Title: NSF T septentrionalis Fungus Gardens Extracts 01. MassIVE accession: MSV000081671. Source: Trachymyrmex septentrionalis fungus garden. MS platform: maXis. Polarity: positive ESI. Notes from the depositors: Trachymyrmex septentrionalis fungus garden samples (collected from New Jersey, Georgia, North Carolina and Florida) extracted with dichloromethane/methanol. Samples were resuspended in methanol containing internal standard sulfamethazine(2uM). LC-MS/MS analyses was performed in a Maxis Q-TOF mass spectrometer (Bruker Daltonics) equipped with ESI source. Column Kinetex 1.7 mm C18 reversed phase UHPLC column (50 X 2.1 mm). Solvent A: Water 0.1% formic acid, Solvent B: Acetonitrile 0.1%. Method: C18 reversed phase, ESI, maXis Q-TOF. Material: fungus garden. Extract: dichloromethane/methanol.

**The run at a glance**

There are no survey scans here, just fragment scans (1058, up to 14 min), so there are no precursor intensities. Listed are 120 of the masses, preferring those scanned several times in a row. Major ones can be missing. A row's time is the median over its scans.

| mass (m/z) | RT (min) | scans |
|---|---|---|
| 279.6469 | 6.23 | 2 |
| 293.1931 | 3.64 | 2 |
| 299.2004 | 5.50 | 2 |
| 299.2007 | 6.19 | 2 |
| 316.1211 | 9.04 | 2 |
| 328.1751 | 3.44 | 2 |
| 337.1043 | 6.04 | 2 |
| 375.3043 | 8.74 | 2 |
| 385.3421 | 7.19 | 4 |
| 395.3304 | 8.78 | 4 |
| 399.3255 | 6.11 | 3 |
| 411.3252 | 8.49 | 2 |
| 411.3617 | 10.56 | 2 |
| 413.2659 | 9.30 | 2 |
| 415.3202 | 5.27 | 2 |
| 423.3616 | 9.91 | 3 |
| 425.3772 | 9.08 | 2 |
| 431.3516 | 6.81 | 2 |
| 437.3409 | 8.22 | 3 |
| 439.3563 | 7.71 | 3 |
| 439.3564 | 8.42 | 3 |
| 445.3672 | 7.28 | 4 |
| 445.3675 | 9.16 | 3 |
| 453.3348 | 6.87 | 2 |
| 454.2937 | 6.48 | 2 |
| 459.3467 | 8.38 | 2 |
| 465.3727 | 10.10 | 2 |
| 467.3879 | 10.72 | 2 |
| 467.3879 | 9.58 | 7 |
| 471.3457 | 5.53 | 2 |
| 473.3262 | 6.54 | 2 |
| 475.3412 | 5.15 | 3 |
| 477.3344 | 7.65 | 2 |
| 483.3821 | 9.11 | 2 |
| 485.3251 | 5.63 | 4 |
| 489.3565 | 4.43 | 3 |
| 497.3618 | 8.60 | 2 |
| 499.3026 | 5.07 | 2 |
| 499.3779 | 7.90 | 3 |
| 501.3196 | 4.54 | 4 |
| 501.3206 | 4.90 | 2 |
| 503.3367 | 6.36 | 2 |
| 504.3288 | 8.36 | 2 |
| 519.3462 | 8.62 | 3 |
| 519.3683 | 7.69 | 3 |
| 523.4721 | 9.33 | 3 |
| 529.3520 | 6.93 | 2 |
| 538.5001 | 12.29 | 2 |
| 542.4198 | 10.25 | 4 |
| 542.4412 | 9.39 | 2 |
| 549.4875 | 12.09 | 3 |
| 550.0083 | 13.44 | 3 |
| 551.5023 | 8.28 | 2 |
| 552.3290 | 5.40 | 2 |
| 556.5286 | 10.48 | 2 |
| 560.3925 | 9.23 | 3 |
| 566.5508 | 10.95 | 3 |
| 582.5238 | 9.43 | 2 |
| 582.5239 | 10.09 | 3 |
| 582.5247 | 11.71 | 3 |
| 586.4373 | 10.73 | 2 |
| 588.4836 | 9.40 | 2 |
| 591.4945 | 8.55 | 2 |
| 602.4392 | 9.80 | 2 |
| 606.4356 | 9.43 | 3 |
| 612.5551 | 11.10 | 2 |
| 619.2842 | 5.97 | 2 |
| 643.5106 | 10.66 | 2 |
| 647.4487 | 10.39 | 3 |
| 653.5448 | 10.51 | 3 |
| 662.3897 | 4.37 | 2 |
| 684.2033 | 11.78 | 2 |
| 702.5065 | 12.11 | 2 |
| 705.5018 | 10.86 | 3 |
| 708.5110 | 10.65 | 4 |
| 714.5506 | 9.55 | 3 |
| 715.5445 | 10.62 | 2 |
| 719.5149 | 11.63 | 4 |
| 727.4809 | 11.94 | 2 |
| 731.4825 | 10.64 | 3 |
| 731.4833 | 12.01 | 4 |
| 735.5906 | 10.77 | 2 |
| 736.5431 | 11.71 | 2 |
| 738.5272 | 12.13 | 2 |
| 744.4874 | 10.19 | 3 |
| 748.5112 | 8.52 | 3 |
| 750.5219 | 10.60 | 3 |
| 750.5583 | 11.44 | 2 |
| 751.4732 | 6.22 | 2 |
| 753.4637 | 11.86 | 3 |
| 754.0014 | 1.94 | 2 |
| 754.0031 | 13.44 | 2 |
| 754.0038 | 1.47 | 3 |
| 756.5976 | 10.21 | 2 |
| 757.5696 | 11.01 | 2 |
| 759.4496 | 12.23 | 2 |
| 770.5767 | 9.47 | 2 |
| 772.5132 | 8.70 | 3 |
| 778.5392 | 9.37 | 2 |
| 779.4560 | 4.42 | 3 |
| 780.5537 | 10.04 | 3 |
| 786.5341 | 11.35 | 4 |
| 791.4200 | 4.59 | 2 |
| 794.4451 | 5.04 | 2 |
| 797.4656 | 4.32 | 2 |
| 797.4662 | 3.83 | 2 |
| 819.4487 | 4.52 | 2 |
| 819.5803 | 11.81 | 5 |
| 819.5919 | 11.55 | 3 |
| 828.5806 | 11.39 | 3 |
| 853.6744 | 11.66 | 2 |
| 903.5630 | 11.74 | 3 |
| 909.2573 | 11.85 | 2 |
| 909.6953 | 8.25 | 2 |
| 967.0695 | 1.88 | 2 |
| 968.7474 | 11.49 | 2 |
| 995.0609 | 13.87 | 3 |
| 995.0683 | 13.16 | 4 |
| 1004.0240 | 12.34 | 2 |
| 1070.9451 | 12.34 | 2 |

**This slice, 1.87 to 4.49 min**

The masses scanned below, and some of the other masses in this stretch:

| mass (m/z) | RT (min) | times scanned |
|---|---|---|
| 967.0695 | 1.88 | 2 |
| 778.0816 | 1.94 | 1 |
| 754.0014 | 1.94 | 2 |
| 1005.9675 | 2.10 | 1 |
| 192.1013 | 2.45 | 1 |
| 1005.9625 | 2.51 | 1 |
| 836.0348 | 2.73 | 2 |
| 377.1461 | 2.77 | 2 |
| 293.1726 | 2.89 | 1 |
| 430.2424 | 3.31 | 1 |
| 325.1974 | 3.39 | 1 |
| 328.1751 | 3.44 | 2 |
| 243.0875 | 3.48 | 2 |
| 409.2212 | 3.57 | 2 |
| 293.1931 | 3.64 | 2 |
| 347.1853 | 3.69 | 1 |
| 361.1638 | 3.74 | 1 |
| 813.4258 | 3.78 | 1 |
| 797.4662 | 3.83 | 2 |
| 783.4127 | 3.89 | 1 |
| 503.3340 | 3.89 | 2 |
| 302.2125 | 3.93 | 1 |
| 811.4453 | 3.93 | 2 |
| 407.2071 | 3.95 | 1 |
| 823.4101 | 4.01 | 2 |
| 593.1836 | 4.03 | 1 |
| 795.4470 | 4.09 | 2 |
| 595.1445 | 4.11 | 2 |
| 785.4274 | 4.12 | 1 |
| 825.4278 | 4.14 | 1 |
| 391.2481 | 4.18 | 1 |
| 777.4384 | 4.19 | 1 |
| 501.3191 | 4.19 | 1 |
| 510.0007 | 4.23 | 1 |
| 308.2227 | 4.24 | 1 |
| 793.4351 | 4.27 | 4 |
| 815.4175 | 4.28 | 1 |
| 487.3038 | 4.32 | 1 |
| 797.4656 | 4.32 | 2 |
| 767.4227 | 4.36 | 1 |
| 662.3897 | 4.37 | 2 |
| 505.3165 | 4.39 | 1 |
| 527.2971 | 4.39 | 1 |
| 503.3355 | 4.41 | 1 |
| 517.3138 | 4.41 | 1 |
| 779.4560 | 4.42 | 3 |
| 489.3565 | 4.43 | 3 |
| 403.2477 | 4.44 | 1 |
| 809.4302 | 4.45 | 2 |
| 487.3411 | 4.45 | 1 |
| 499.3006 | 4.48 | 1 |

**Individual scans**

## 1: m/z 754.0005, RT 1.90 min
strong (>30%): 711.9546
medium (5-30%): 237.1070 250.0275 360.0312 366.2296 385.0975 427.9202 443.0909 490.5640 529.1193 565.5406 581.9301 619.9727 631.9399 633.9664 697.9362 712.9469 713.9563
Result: Precursor loses C3H6 to 711.9546, C4H8 to 697.9362.

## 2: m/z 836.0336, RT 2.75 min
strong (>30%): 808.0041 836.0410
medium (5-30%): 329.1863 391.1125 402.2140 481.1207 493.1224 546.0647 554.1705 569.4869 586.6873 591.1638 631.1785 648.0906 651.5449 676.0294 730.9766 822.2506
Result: Precursor loses C2H4 to 808.0041.

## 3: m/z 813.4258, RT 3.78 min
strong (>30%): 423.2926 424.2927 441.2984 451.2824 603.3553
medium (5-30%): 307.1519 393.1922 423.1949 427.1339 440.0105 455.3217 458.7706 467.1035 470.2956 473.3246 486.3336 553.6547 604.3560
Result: Tentative composition C41H65O16+.

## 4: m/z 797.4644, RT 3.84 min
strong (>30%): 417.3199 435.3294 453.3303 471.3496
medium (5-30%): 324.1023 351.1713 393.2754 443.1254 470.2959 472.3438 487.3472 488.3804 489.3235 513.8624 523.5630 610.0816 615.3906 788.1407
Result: Ion formula C42H69O14+; adduct and structure open. A better scan would help confirm this.

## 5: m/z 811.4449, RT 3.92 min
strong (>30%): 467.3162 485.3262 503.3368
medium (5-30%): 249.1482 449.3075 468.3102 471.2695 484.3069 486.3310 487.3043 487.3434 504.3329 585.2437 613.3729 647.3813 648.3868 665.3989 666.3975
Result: Likely formula C42H66O15 ([M+H]+, ion C42H67O15+).
Peak formulas, by exact mass: 613.3729: C36H53O8+ (loss of C6H14O7); 503.3368: C30H47O6+; 487.3434: C30H47O5+; 487.3043: C29H43O6+; 485.3262: C30H45O5+; 467.3162: C30H43O4+; 249.1482: C15H21O3+

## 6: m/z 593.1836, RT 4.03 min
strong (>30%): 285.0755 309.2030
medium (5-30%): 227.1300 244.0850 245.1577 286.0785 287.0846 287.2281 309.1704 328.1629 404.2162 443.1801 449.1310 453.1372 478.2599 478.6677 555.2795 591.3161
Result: Ion formula C28H33O14+; adduct and structure open. A better scan would help confirm this.
Peak formulas, by exact mass: 453.1372: C21H25O11+ (loss of C7H8O3); 309.1704: C17H25O5+; 285.0755: C16H13O5+

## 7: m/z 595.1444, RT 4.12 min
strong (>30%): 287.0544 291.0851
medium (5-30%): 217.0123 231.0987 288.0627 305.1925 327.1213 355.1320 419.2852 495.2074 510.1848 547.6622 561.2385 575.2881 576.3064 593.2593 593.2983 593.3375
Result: Ion formula C30H27O13+; adduct and structure open. Class: Flavonoids.
Peak formulas, by exact mass: 355.1320: C24H19O3+; 327.1213: C19H19O5+; 291.0851: C15H15O6+; 288.0627: C15H12O6+•; 287.0544: C15H11O6+
Ranked candidates: 0.10 Cyanidin 3-O-(6-O-p-coumaroyl)glucoside, O=C(C=Cc1ccc(O)cc1)OCC1OC(Oc2cc3c(O)cc(O)cc3[o+]c2-c2ccc(O)c(O)c2)C(O)C(O)C1O as [M]+; 0.06 O=C(C=Cc1ccc(O)cc1)OCC1OC(Oc2cc3c(O)cc(=O)cc-3oc2-c2ccc(O)c(O)c2)C(O)C(O)C1O as [M+H]+; 0.04 buddlenoid A, O=C(C=Cc1ccc(O)cc1)OCC1OC(Oc2cc(O)c3c(=O)c(O)c(-c4ccc(O)cc4)oc3c2)C(O)C(O)C1O as [M+H]+; 0.80 not listed

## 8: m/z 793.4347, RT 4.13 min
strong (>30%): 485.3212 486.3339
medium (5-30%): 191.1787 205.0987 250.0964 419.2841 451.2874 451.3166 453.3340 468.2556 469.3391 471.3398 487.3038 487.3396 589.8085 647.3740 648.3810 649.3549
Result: Tentative composition C40H66NaO14+.
Peak formulas, by exact mass: 647.3740: C34H56NaO10+ (loss of C6H10O4); 486.3339: C30H46O5+•; 485.3212: C28H46NaO5+; 451.3166: C28H44NaO3+; 191.1787: C14H23+

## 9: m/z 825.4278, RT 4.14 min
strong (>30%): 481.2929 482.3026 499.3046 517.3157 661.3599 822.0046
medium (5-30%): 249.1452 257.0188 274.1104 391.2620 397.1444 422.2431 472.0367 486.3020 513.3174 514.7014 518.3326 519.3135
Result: Tentative composition C42H65O16+.

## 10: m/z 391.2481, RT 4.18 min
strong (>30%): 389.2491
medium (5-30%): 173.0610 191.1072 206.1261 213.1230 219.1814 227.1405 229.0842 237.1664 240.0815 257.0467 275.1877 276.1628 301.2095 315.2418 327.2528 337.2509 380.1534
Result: Tentative composition C23H35O5+. Much of the strong signal is not assigned to this ion.

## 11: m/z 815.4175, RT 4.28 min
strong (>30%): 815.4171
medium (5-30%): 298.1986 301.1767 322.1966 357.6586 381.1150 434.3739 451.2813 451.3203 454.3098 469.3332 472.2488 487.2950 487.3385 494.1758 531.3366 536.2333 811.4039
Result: Tentative composition C42H64NaO14+. Another ion of the same compound would help confirm this.

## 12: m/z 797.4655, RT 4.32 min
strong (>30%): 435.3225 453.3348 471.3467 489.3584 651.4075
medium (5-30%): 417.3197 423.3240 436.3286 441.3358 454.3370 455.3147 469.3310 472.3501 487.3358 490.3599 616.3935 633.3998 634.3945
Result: Ion formula C42H69O14+; adduct and structure open.
Peak formulas, by exact mass: 651.4075: C36H59O10+ (loss of C6H10O4); 633.3998: C36H57O9+ (loss of C6H12O5); 616.3935: C36H56O8+•; 489.3584: C30H49O5+; 471.3467: C30H47O4+; 469.3310: C30H45O4+; 455.3147: C29H43O4+; 453.3348: C30H45O3+; 441.3358: C29H45O3+; 423.3240: C29H43O2+; 417.3197: C23H45O6+
Ranked candidates for C42H68O14 [M+H]+: 0.10 CC1OC(OC2CCC3(C)C(CCC4(C)C3C(=O)C=C3C5CC(C)(C)CCC5(CO)C(O)CC34C)C2(C)CO)C(O)C(OC2OC(CO)C(O)C(O)C2O)C1O; 0.05 CC1OC(OC2CCC3(C)C(CCC4(C)C3C=CC3=C5CC(C)(CO)CCC5(CO)C(O)CC34C)C2(C)CO)C(O)C(OC2OC(CO)C(O)C(O)C2O)C1O; 0.05 Jujubasaponin VI, CC1OC(OC2C(OC3CCC4(C)C(CCC5(C)C4CCC4C6C7(CC45CO7)OC4CC(C(C)(C)O)OC46C)C3(C)C)OC(CO)C(O)C2O)C(O)C(O)C1O; 0.80 not listed

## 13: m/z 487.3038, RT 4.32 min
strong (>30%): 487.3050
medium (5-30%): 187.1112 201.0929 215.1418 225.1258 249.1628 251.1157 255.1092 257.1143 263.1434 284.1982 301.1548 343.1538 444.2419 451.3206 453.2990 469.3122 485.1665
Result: Tentative composition C29H43O6+. A better scan would help confirm this.

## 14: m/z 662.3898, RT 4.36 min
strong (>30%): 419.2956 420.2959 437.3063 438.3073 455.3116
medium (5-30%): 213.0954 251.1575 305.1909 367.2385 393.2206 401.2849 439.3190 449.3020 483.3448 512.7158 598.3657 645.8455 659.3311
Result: Tentative composition C36H56NO10+.

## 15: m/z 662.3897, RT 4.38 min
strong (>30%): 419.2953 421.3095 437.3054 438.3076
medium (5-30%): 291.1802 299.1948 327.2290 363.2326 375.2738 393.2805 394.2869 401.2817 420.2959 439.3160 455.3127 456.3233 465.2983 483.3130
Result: Tentative composition C36H56NO10+.
Peak formulas, by exact mass: 465.2983: C30H41O4+ (loss of C6H15NO6); 456.3233: C29H44O4+•; 437.3054: C29H41O3+; 421.3095: C29H41O2+; 419.2953: C29H39O2+; 394.2869: C27H38O2+•; 375.2738: C20H39O6+; 363.2326: C25H31O2+; 291.1802: C14H27O6+

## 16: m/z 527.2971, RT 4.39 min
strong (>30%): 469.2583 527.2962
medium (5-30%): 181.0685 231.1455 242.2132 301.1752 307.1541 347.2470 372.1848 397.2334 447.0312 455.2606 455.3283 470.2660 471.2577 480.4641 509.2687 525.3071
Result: Tentative composition C29H44NaO7+.

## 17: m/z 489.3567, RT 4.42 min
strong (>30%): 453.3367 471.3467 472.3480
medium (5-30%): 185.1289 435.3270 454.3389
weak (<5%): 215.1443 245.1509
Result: Tentative composition C30H49O5+. Another ion of the same compound would help confirm this.
Peak formulas, by exact mass: 471.3467: C30H47O4+ (loss of H2O); 453.3367: C30H45O3+ (loss of 2 H2O); 435.3270: C30H43O2+ (loss of 3 H2O)

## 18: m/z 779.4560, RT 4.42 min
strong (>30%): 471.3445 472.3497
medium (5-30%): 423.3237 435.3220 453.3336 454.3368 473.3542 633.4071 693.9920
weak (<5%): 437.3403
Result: Tentative composition C42H67O13+.
Peak formulas, by exact mass: 471.3445: C30H47O4+; 437.3403: C30H45O2+; 423.3237: C29H43O2+

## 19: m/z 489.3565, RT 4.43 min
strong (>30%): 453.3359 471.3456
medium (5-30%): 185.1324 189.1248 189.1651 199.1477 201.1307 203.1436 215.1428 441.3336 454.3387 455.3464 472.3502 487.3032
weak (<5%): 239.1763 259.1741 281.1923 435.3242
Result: Ion formula C30H49O5+; adduct and structure open. A better scan would help confirm this.
Peak formulas, by exact mass: 471.3456: C30H47O4+ (loss of H2O); 453.3359: C30H45O3+ (loss of 2 H2O); 435.3242: C30H43O2+ (loss of 3 H2O); 215.1428: C15H19O+; 203.1436: C14H19O+; 199.1477: C15H19+; 185.1324: C14H17+
Ranked candidates for C30H48O5 [M+H]+: 0.16 euscaphic acid, CC1CCC2(C(=O)O)CCC3(C)C(=CCC4C5(C)CC(O)C(O)C(C)(C)C5CCC43C)C2C1(C)O; 0.09 Asiatic Acid, CC1CCC2(C(=O)O)CCC3(C)C(=CCC4C5(C)CC(O)C(O)C(C)(CO)C5CCC43C)C2C1C; 0.04 bayogenin, CC1(C)CCC2(C(=O)O)CCC3(C)C(=CCC4C5(C)CC(O)C(O)C(C)(CO)C5CCC43C)C2C1; 0.71 not listed

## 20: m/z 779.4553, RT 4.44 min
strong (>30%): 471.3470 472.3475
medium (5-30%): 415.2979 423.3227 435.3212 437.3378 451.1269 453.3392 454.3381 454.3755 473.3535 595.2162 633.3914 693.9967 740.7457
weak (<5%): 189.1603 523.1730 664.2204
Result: Tentative composition C42H67O13+. A better scan would help confirm this.

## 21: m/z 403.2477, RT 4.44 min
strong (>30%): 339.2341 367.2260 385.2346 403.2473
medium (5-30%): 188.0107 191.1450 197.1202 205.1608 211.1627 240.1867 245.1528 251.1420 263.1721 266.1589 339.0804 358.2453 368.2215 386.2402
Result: Tentative composition C24H35O5+. Much of the strong signal is not assigned to this ion.

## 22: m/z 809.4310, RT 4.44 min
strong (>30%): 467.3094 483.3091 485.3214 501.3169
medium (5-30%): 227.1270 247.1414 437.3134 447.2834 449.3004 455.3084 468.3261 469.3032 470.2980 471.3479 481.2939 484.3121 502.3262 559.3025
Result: Tentative composition C42H65O15+. A better scan would help confirm this.

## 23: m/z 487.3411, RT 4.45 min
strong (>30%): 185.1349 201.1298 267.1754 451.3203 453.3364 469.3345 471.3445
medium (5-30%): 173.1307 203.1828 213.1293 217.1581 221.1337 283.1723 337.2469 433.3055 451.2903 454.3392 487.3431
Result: Ion formula C30H47O5+; adduct and structure open.

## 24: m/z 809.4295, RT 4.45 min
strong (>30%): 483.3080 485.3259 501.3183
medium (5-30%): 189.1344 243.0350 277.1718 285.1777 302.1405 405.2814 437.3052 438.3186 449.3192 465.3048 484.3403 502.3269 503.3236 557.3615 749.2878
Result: Tentative composition C42H65O15+.
Peak formulas, by exact mass: 502.3269: C30H46O6+•; 501.3183: C30H45O6+; 485.3259: C30H45O5+; 484.3403: C27H48O7+•; 483.3080: C30H43O5+; 465.3048: C23H45O9+; 437.3052: C29H41O3+; 243.0350: C6H11O10+

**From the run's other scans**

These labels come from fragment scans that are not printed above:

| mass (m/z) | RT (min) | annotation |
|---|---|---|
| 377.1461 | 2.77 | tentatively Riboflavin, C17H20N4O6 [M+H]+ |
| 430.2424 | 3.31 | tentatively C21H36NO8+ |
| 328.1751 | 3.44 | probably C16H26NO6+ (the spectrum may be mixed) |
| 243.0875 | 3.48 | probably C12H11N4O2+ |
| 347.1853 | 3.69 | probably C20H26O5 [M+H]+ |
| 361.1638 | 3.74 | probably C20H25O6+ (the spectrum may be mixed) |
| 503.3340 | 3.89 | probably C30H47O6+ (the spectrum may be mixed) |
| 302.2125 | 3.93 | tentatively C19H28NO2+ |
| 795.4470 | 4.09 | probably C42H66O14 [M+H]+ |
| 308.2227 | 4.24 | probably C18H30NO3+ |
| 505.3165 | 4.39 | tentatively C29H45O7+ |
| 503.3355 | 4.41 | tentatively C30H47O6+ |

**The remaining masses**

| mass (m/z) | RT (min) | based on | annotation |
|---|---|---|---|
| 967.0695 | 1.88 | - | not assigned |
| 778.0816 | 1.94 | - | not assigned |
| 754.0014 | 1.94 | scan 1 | not assigned |
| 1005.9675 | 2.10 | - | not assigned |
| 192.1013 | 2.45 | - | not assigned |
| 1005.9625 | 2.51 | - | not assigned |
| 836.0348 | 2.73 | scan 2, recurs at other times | not assigned (perhaps background, or a peak's tail) |
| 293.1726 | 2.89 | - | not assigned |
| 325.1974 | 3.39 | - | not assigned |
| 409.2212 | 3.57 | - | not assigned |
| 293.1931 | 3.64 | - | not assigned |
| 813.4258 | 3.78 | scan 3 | tentatively C41H65O16+ |
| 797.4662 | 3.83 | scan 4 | probably C42H69O14+ |
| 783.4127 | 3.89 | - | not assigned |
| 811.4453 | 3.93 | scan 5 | probably C42H66O15 [M+H]+ |
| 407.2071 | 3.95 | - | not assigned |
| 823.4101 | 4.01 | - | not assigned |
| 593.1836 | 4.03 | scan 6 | probably C28H33O14+ |
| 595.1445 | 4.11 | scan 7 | C30H27O13+ |
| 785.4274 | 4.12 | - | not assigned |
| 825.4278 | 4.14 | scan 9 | tentatively C42H65O16+ |
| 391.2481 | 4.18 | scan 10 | tentatively C23H35O5+ (the spectrum may be mixed) |
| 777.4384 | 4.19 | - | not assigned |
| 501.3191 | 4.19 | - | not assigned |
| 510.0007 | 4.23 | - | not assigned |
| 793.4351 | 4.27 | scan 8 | tentatively C40H66NaO14+ |
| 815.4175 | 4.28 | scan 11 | tentatively C42H64NaO14+ |
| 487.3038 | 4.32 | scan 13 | tentatively C29H43O6+ |
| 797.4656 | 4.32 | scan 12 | C42H69O14+ |
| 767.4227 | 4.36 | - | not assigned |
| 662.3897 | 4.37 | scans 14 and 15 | tentatively C36H56NO10+ |
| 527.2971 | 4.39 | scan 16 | tentatively C29H44NaO7+ |
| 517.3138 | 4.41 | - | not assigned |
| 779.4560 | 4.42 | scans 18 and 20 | tentatively C42H67O13+ |
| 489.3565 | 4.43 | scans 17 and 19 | tentatively C30H49O5+ |
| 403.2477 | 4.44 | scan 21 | tentatively C24H35O5+ (the spectrum may be mixed) |
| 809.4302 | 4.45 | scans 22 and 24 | tentatively C42H65O15+ |
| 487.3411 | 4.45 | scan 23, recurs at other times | probably C30H47O5+ (perhaps background, or a peak's tail) |
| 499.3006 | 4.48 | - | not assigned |